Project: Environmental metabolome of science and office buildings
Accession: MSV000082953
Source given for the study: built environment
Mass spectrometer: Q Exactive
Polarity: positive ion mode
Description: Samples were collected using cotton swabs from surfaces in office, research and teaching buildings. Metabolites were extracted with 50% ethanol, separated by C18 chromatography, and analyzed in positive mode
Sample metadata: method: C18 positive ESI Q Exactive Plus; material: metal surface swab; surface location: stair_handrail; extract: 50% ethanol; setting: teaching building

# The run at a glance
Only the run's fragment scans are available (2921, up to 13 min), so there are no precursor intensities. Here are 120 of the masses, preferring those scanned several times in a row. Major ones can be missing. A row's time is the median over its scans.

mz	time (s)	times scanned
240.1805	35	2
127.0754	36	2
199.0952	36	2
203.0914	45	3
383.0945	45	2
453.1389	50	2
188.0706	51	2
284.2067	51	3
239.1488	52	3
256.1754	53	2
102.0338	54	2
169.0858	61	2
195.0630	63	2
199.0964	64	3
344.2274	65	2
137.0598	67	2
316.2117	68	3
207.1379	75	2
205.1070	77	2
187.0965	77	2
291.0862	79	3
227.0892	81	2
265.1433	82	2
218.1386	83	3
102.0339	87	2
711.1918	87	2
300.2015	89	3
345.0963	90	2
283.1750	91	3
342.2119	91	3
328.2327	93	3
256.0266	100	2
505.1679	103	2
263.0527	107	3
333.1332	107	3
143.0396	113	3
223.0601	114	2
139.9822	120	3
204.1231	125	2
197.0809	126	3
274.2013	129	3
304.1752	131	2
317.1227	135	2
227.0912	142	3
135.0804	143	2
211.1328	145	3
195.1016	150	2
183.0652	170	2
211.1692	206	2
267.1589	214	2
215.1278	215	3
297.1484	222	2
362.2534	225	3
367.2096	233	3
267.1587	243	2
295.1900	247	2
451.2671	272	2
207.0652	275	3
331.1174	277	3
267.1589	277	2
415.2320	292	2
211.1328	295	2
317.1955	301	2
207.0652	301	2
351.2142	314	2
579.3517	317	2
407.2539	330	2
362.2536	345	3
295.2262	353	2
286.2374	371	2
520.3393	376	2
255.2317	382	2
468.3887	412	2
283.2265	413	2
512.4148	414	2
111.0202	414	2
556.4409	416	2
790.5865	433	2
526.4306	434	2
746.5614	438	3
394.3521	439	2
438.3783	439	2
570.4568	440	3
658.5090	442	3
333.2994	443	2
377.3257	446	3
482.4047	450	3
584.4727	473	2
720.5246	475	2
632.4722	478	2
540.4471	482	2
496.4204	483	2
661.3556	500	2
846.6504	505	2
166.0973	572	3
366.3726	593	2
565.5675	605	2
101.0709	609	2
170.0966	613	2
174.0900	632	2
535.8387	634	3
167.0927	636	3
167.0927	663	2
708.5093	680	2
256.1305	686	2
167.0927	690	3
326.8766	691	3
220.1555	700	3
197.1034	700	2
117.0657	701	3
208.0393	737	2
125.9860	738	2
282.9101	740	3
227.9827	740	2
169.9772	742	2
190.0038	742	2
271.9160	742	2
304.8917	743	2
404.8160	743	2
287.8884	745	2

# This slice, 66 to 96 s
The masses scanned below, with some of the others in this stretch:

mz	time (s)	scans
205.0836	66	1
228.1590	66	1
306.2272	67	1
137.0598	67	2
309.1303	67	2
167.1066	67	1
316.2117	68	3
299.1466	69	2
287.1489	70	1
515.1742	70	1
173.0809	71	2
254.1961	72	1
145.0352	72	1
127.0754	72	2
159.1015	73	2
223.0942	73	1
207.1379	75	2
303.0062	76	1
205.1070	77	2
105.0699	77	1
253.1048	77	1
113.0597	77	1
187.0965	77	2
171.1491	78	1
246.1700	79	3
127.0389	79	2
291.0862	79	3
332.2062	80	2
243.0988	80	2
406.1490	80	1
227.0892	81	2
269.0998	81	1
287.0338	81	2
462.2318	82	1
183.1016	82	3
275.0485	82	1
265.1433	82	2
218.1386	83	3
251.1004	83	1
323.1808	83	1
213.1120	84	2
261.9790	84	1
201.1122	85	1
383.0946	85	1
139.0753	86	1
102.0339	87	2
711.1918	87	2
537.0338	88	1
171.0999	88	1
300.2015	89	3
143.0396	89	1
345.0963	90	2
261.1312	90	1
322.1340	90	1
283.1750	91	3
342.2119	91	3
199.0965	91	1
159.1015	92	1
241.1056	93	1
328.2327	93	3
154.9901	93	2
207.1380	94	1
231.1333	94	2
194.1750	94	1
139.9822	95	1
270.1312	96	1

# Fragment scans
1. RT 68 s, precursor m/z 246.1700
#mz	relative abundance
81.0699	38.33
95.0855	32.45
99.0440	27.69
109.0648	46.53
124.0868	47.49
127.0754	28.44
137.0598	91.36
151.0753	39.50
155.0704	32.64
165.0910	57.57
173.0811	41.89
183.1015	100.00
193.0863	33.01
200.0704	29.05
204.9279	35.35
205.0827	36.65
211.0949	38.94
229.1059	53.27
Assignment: Likely formula C12H20O4 ([M+NH4]+, ion C12H24NO4+). (p = 0.75).
Assigned peaks: m/z 183.1015 C10H15O3+ | m/z 173.0811 C8H13O4+ loss of C4H11N | m/z 165.0910 C10H13O2+ | m/z 151.0753 C9H11O2+ | m/z 127.0754 C7H11O2+ | m/z 109.0648 C7H9O+ | m/z 99.0440 C5H7O2+ | m/z 95.0855 C7H11+ | m/z 81.0699 C6H9+

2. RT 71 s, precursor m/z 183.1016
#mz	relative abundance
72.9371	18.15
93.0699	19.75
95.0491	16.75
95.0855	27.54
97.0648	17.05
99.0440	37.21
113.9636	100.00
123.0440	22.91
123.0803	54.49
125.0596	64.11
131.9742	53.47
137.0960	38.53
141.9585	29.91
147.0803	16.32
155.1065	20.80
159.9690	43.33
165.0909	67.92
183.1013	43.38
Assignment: Likely formula C10H14O3 ([M+H]+, ion C10H15O3+). (p = 0.83).
Assigned peaks: m/z 183.1013 C10H15O3+ (precursor) | m/z 165.0909 C10H13O2+ loss of H2O | m/z 155.1065 C9H15O2+ loss of CO | m/z 147.0803 C10H11O+ loss of 2 H2O | m/z 137.0960 C9H13O+ loss of CH2O2 | m/z 125.0596 C7H9O2+ loss of C3H6O | m/z 123.0803 C8H11O+ loss of C2H4O2 | m/z 123.0440 C7H7O2+ loss of C3H8O | m/z 99.0440 C5H7O2+ loss of C5H8O | m/z 97.0648 C6H9O+ loss of C4H6O2 | m/z 95.0855 C7H11+ loss of C3H4O3 | m/z 95.0491 C6H7O+ loss of C4H8O2 | m/z 93.0699 C7H9+ loss of C3H6O3

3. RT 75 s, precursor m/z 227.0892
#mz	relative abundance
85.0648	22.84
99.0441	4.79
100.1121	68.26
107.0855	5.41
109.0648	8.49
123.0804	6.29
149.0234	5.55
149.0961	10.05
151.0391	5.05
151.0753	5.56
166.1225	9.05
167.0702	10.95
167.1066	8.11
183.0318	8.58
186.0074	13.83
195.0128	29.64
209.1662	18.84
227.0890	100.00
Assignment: Tentative composition C9H16NaO5+. This ion alone may not settle the call.

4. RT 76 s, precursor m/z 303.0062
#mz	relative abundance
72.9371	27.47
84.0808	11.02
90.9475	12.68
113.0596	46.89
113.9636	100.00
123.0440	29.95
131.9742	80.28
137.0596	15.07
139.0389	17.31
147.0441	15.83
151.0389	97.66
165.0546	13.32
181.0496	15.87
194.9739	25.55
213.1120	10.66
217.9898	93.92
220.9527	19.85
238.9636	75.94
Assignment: Probably not a sample metabolite as such: iron adduct ion, FeC12H11N2O4+. (p = 0.69)

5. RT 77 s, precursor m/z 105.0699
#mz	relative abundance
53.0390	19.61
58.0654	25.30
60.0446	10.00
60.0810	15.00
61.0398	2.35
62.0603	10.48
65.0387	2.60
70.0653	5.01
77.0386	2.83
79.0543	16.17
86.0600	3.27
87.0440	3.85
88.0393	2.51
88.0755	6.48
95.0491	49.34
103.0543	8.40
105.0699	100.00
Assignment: By mass alone: 103.0543 C8H7+, 79.0543 C6H7+, 77.0386 C6H5+, 65.0387 C5H5+, 53.0390 C4H5+.

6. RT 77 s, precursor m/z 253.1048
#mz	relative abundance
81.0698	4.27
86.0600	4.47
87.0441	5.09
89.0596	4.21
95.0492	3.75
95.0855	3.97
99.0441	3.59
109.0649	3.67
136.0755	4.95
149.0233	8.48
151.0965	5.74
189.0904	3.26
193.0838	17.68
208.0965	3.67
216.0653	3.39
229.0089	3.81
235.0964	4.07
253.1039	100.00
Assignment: Tentative composition C11H18NaO5+. This scan alone may not settle the call. (p = 0.71).
Assigned peaks: m/z 253.1039 C11H18NaO5+ (precursor) | m/z 193.0838 C9H14NaO3+ loss of C2H4O2 | m/z 151.0965 C6H15O4+ | m/z 109.0649 C7H9O+ | m/z 99.0441 C5H7O2+ | m/z 95.0855 C7H11+ | m/z 95.0492 C6H7O+ | m/z 89.0596 C4H9O2+ | m/z 87.0441 C4H7O2+ | m/z 81.0698 C6H9+

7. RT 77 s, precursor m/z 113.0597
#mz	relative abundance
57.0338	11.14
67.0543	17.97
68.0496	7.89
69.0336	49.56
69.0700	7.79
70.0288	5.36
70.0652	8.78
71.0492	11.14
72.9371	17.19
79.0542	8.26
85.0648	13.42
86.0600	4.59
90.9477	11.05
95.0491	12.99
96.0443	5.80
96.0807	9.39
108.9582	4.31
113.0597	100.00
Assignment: Neutral losses: H2O to 95.0491, CO to 85.0648, C2H2O to 71.0492, CH2O2 to 67.0543. By mass alone: 95.0491 C6H7O+, 85.0648 C5H9O+, 79.0542 C6H7+, 71.0492 C4H7O+, 70.0288 C3H4NO+, 69.0700 C5H9+, 69.0336 C4H5O+, 68.0496 C4H6N+, 67.0543 C5H7+, 57.0338 C3H5O+.

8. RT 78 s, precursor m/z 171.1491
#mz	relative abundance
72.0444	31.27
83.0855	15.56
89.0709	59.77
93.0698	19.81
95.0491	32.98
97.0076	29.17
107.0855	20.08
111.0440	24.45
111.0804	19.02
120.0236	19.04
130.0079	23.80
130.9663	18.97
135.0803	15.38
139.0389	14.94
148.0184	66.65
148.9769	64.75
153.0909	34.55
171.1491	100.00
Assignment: Ion formula C9H19N2O+; adduct and structure open. This scan alone may not settle the call. Some main peaks are unassigned, so the spectrum may be mixed.

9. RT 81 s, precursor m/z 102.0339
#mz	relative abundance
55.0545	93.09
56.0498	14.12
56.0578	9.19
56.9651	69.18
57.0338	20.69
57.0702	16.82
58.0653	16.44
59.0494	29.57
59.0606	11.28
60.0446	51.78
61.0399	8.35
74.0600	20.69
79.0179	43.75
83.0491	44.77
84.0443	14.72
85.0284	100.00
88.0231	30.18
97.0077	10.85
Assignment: Not annotated.

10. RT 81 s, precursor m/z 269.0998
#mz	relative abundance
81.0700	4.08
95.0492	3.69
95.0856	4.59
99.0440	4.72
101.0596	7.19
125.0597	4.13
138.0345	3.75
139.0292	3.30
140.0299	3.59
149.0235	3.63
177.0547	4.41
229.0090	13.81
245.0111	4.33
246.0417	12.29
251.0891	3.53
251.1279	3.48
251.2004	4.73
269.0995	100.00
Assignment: Ion formula C11H18NaO6+; adduct and structure open. This ion alone may not settle the call. (p = 0.97).
Assigned peaks: m/z 269.0995 C11H18NaO6+ (precursor) | m/z 251.0891 C11H16NaO5+ loss of H2O | m/z 177.0547 C10H9O3+ | m/z 149.0235 C8H5O3+ | m/z 125.0597 C7H9O2+ | m/z 101.0596 C5H9O2+ | m/z 99.0440 C5H7O2+ | m/z 95.0856 C7H11+ | m/z 95.0492 C6H7O+ | m/z 81.0700 C6H9+

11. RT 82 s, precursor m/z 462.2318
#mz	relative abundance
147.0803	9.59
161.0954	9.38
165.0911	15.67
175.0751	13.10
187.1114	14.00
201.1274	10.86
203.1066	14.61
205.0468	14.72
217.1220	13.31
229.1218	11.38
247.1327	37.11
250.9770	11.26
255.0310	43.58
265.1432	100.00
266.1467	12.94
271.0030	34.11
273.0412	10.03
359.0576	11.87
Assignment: Tentative composition C21H36NO10+. (p = 0.57).
Candidates for C21H32O10 [M+NH4]+, with the chance of each: dihydrophaseic acid 4-O-glucoside, CC(C=CC1(O)C2(C)COC1(C)CC(OC1OC(CO)C(O)C(O)C1O)C2)=CC(=O)O (35%) | other (65%)
Assigned peaks: m/z 265.1432 C15H21O4+ | m/z 247.1327 C15H19O3+ | m/z 229.1218 C15H17O2+ | m/z 217.1220 C14H17O2+ | m/z 203.1066 C13H15O2+ | m/z 201.1274 C14H17O+ | m/z 187.1114 C13H15O+ | m/z 175.0751 C11H11O2+ | m/z 165.0911 C10H13O2+ | m/z 161.0954 C11H13O+ | m/z 147.0803 C10H11O+

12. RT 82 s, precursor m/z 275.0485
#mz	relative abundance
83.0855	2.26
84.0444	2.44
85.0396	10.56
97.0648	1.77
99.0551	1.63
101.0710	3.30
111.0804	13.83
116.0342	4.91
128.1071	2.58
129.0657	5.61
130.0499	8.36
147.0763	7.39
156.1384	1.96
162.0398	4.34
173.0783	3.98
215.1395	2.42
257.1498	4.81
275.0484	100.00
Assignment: Ranked ion formulas (unconfirmed): C13H11N2O3S+ 0.75. Top candidate: [M+H]+ of C13H10N2O3S. Under C13H11N2O3S+: peaks explained: 116.0342 C4H6NO3+, 85.0396 C3H5N2O+, 84.0444 C4H6NO+.

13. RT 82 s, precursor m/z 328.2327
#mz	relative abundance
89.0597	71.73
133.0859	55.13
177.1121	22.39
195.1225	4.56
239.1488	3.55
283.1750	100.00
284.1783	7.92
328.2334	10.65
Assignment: Tentatively CCOCCOCCOCCOCCOCCOCCO (C14H30O7, [M+NH4]+). (p = 0.63). Likely class: Organooxygen compounds.
Candidates for C14H30O7 [M+NH4]+, with the chance of each: CCOCCOCCOCCOCCOCCOCCO (63%) | other (37%)
Assigned peaks: m/z 328.2334 C14H34NO7+ (precursor) | m/z 283.1750 C12H27O7+ loss of C2H7N | m/z 195.1225 C8H19O5+ | m/z 177.1121 C8H17O4+ | m/z 133.0859 C6H13O3+ | m/z 89.0597 C4H9O2+

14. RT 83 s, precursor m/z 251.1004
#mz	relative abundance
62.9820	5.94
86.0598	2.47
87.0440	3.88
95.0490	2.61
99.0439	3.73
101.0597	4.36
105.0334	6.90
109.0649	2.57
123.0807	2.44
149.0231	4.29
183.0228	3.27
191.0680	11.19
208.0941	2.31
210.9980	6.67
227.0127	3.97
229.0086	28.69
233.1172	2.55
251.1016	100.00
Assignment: By mass alone: 123.0807 C8H11O+, 109.0649 C7H9O+, 101.0597 C5H9O2+, 99.0439 C5H7O2+, 95.0490 C6H7O+, 87.0440 C4H7O2+, 86.0598 C4H8NO+.

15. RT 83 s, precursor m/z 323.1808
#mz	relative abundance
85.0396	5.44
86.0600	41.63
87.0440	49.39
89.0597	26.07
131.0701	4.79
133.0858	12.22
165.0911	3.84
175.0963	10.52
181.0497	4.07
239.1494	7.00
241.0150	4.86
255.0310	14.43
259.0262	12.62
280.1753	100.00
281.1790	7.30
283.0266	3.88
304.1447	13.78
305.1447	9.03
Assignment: Ranked ion formulas (unconfirmed): C13H27N2O7+ 0.26. Neutral losses: HNCO to 280.1753. By mass alone: 133.0858 C6H13O3+, 89.0597 C4H9O2+, 87.0440 C4H7O2+, 86.0600 C4H8NO+, 85.0396 C3H5N2O+.

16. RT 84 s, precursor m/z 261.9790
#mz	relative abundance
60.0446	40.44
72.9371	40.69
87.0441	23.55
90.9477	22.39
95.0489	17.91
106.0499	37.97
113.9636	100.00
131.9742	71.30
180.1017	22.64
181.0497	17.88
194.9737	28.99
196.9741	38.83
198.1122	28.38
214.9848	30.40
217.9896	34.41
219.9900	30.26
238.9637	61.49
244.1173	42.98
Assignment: Probably not a sample metabolite as such: iron adduct ion, FeC10H8NO4+. (p = 0.86)

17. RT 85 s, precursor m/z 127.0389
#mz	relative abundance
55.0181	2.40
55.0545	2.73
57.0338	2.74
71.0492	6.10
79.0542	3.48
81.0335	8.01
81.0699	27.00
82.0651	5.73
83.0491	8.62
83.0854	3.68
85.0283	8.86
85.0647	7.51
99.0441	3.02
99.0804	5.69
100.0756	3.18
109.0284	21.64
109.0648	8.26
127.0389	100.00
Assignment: Ion formula C6H7O3+; adduct and structure open.

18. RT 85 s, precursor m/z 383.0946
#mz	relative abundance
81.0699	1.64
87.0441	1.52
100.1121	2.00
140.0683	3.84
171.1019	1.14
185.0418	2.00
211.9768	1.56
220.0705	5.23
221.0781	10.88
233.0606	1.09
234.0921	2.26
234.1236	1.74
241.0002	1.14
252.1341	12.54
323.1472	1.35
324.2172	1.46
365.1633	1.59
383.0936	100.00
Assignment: Tentative composition C15H20NaO10+.

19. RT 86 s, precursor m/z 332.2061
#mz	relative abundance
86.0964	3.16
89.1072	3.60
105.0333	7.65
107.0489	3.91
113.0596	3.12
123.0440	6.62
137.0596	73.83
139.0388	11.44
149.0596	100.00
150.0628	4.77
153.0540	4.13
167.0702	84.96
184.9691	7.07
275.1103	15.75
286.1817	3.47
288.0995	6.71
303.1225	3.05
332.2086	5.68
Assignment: Likely formula C16H26O6 ([M+NH4]+, ion C16H30NO6+). This scan alone may not settle the call. (p = 0.71).
Assigned peaks: m/z 332.2086 C16H30NO6+ (precursor) | m/z 167.0702 C9H11O3+ | m/z 153.0540 C8H9O3+ | m/z 149.0596 C9H9O2+ | m/z 139.0388 C7H7O3+ | m/z 137.0596 C8H9O2+ | m/z 123.0440 C7H7O2+ | m/z 105.0333 C7H5O+

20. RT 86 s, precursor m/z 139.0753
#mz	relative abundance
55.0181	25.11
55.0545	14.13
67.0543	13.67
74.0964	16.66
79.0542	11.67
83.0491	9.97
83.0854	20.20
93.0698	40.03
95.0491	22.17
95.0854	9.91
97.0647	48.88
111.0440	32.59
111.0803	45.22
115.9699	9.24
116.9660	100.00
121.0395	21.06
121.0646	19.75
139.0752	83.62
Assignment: Ion formula C8H11O2+; adduct and structure open. (p = 0.96).
Assigned peaks: m/z 139.0752 C8H11O2+ (precursor) | m/z 121.0646 C8H9O+ loss of H2O | m/z 111.0803 C7H11O+ loss of CO | m/z 111.0440 C6H7O2+ loss of C2H4 | m/z 97.0647 C6H9O+ loss of C2H2O | m/z 95.0854 C7H11+ loss of CO2 | m/z 95.0491 C6H7O+ loss of C2H4O | m/z 93.0698 C7H9+ loss of CH2O2 | m/z 83.0854 C6H11+ loss of C2O2 | m/z 83.0491 C5H7O+ loss of C3H4O | m/z 79.0542 C6H7+ loss of C2H4O2 | m/z 67.0543 C5H7+ loss of C3H4O2 | m/z 55.0545 C4H7+ loss of C4H4O2 | m/z 55.0181 C3H3O+ loss of C5H8O

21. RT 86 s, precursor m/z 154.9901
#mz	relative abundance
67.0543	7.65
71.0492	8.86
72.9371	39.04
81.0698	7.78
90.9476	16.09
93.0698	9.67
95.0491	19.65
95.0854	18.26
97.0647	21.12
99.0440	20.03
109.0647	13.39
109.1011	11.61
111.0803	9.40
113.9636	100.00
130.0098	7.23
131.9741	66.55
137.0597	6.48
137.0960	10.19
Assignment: Probably not a sample metabolite as such: iron adduct ion, FeC4H7N2O+. (p = 0.89)

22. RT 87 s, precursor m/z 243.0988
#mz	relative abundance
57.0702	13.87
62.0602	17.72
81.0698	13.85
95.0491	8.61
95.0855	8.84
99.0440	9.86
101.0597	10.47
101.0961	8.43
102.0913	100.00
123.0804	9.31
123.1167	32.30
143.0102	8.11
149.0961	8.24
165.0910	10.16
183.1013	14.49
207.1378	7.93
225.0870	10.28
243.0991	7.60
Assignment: Ion formula C8H20O6P+; adduct and structure open. This scan alone may not settle the call. Some main peaks are unassigned, so the spectrum may be mixed.

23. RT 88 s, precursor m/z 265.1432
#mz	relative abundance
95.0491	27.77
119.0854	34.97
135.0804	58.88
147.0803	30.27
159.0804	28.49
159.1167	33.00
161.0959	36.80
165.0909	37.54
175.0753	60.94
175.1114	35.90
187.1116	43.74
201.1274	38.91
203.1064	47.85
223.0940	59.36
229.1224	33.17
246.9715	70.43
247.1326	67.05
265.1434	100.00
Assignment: Neutral losses: H2O to 247.1326, 2 H2O to 229.1224, CH2O2 + H2O to 201.1274, C6H10O4 to 119.0854. By mass alone: 159.1167 C12H15+, 135.0804 C9H11O+, 119.0854 C9H11+, 95.0491 C6H7O+.

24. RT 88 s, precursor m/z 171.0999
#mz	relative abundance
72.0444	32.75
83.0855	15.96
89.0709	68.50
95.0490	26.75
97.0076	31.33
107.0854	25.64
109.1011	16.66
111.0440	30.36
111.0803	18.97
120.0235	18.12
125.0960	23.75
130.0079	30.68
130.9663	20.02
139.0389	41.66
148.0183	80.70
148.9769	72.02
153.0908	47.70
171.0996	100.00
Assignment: Tentative composition C12H12N+. The selected precursor is its M+1 isotope peak.

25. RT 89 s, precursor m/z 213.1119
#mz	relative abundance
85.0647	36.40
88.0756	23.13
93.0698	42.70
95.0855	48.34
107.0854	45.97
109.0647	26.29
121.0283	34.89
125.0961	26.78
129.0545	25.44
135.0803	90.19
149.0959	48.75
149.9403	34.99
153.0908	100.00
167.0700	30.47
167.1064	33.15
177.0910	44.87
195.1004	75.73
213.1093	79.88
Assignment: Neutral losses: H2O to 195.1004, 2 H2O to 177.0910, C2H4O2 to 153.0908, CH2O2 + H2O to 149.0959. By mass alone: 149.0959 C10H13O+, 135.0803 C9H11O+, 129.0545 C6H9O3+, 125.0961 C8H13O+, 109.0647 C7H9O+, 107.0854 C8H11+, 95.0855 C7H11+, 93.0698 C7H9+, 88.0756 C4H10NO+, 85.0647 C5H9O+.

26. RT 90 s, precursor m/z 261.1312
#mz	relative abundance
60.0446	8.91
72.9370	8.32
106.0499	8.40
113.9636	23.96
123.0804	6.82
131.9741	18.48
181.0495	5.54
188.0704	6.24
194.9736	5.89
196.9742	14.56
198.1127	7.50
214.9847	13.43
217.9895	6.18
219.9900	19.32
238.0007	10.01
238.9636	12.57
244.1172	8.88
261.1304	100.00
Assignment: Tentative composition C10H22NaO6+. This ion alone may not settle the call. Some main peaks are unassigned, so the spectrum may be mixed.

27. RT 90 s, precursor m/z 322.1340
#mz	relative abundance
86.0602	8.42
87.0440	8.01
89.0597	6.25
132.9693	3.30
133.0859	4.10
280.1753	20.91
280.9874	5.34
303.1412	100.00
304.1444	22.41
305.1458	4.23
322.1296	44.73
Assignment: By mass alone: 89.0597 C4H9O2+, 87.0440 C4H7O2+, 86.0602 C4H8NO+.

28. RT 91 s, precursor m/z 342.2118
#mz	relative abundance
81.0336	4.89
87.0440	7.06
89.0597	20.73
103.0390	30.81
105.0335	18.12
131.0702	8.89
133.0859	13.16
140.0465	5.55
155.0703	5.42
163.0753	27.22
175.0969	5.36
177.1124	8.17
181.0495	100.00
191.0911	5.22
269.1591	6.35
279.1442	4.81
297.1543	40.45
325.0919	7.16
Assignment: Likely formula C14H28O8 ([M+NH4]+, ion C14H32NO8+). (p = 0.86).
Candidates for C14H28O8 [M+NH4]+, with the chance of each: CCOC(=O)COCCOCCOCCOCCOCCO (12%) | other (88%)
Assigned peaks: m/z 297.1543 C12H25O8+ loss of C2H7N | m/z 279.1442 C12H23O7+ | m/z 269.1591 C11H25O7+ loss of C3H7NO | m/z 181.0495 C9H9O4+ | m/z 177.1124 C8H17O4+ | m/z 175.0969 C8H15O4+ | m/z 163.0753 C10H11O2+ | m/z 155.0703 C8H11O3+ | m/z 133.0859 C6H13O3+ | m/z 131.0702 C6H11O3+ | m/z 105.0335 C7H5O+ | m/z 103.0390 C4H7O3+ | m/z 89.0597 C4H9O2+ | m/z 87.0440 C4H7O2+ | m/z 81.0336 C5H5O+

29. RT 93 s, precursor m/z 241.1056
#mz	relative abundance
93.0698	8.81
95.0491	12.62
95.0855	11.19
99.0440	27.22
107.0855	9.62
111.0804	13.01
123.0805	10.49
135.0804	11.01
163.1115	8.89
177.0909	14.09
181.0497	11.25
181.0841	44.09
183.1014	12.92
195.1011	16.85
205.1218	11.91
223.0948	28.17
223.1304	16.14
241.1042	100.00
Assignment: Neutral losses: H2O to 223.0948, CH2O2 to 195.1011, C2H4O2 to 181.0841. By mass alone: 163.1115 C11H15O+, 135.0804 C9H11O+, 123.0805 C8H11O+, 111.0804 C7H11O+, 107.0855 C8H11+, 99.0440 C5H7O2+, 95.0855 C7H11+, 95.0491 C6H7O+, 93.0698 C7H9+.

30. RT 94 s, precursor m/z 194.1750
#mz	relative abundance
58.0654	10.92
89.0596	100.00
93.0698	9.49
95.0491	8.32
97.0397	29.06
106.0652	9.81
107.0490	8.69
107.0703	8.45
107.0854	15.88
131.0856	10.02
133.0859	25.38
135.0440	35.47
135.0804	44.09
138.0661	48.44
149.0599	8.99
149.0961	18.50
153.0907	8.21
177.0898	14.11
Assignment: By mass alone: 107.0703 C4H11O3+.

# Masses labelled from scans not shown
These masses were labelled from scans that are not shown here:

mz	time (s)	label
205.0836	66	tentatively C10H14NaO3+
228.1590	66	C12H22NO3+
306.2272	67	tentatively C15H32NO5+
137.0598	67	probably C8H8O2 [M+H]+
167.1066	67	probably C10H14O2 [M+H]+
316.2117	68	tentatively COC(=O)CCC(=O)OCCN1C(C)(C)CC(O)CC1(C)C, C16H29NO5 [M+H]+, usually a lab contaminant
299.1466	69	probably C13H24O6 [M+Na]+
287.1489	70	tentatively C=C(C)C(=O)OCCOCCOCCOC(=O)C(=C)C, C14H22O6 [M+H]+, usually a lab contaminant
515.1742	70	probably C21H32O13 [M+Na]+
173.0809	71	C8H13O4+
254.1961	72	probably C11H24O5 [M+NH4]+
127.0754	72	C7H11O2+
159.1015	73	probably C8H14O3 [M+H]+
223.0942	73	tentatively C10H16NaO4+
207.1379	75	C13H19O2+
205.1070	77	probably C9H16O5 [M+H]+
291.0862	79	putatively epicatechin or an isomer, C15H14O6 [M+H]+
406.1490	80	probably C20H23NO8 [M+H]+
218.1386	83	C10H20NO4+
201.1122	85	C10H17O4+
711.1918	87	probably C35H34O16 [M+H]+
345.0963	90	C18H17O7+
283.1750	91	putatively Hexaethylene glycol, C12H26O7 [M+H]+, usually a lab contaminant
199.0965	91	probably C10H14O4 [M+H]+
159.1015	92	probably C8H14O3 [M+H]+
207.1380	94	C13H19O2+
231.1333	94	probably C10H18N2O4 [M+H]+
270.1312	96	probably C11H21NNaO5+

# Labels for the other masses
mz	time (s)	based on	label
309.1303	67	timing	probably [M+Na]+ of the molecule that gives 287.1489 (tentatively C=C(C)C(=O)OCCOCCOCCOC(=O)C(=C)C), usually a lab contaminant
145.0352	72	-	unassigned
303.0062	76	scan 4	probably an iron adduct ion
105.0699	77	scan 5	unassigned
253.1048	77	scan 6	tentatively C11H18NaO5+
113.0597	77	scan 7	unassigned
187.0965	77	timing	probably [M+H-H2O]+ of the molecule that gives 205.1070 (C9H16O5)
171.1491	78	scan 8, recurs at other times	probably C9H19N2O+ (the spectrum may be mixed) (perhaps background, or a peak's tail)
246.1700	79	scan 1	probably C12H20O4 [M+NH4]+
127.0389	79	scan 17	probably C6H7O3+
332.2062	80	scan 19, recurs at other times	probably C16H26O6 [M+NH4]+ (perhaps background, or a peak's tail)
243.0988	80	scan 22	probably C8H20O6P+ (the spectrum may be mixed)
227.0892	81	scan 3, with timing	probably [M+Na]+ of the molecule that gives 205.1070 (C9H16O5)
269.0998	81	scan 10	probably C11H18NaO6+
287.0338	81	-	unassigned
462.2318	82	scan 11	tentatively C21H36NO10+
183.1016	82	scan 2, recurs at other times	probably C10H14O3 [M+H]+ (perhaps background, or a peak's tail)
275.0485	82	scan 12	unassigned
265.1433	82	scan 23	unassigned
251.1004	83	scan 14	unassigned
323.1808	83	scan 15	unassigned
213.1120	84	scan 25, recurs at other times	unassigned (perhaps background, or a peak's tail)
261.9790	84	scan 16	probably an iron adduct ion
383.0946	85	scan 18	tentatively C15H20NaO10+
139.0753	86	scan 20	C8H11O2+
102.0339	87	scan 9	unassigned
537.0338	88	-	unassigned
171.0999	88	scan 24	perhaps an isotope peak of C12H12N+
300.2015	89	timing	probably [M+NH4]+ of the molecule that gives 283.1750 (putatively Hexaethylene glycol), usually a lab contaminant
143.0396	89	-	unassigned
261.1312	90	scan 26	tentatively C10H22NaO6+ (the spectrum may be mixed)
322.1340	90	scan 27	unassigned
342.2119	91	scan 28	probably C14H28O8 [M+NH4]+
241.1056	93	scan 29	unassigned
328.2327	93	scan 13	tentatively CCOCCOCCOCCOCCOCCOCCO, C14H30O7 [M+NH4]+, usually a lab contaminant
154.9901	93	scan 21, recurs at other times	probably an iron adduct ion (perhaps background, or a peak's tail)
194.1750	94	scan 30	unassigned
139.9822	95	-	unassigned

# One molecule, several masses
- At 70 s, 2 masses probably come from one molecule, tentatively C=C(C)C(=O)OCCOCCOCCOC(=O)C(=C)C (C14H22O6), usually a lab contaminant: 287.1489 [M+H]+ and 309.1303 [M+Na]+.
- At 77 s, 3 masses probably come from one molecule, C9H16O5: 205.1070 [M+H]+, 227.0892 [M+Na]+ and 187.0965 [M+H-H2O]+.
- At 91 s, 2 masses probably come from one molecule, putatively Hexaethylene glycol (C12H26O7), usually a lab contaminant: 283.1750 [M+H]+ and 300.2015 [M+NH4]+.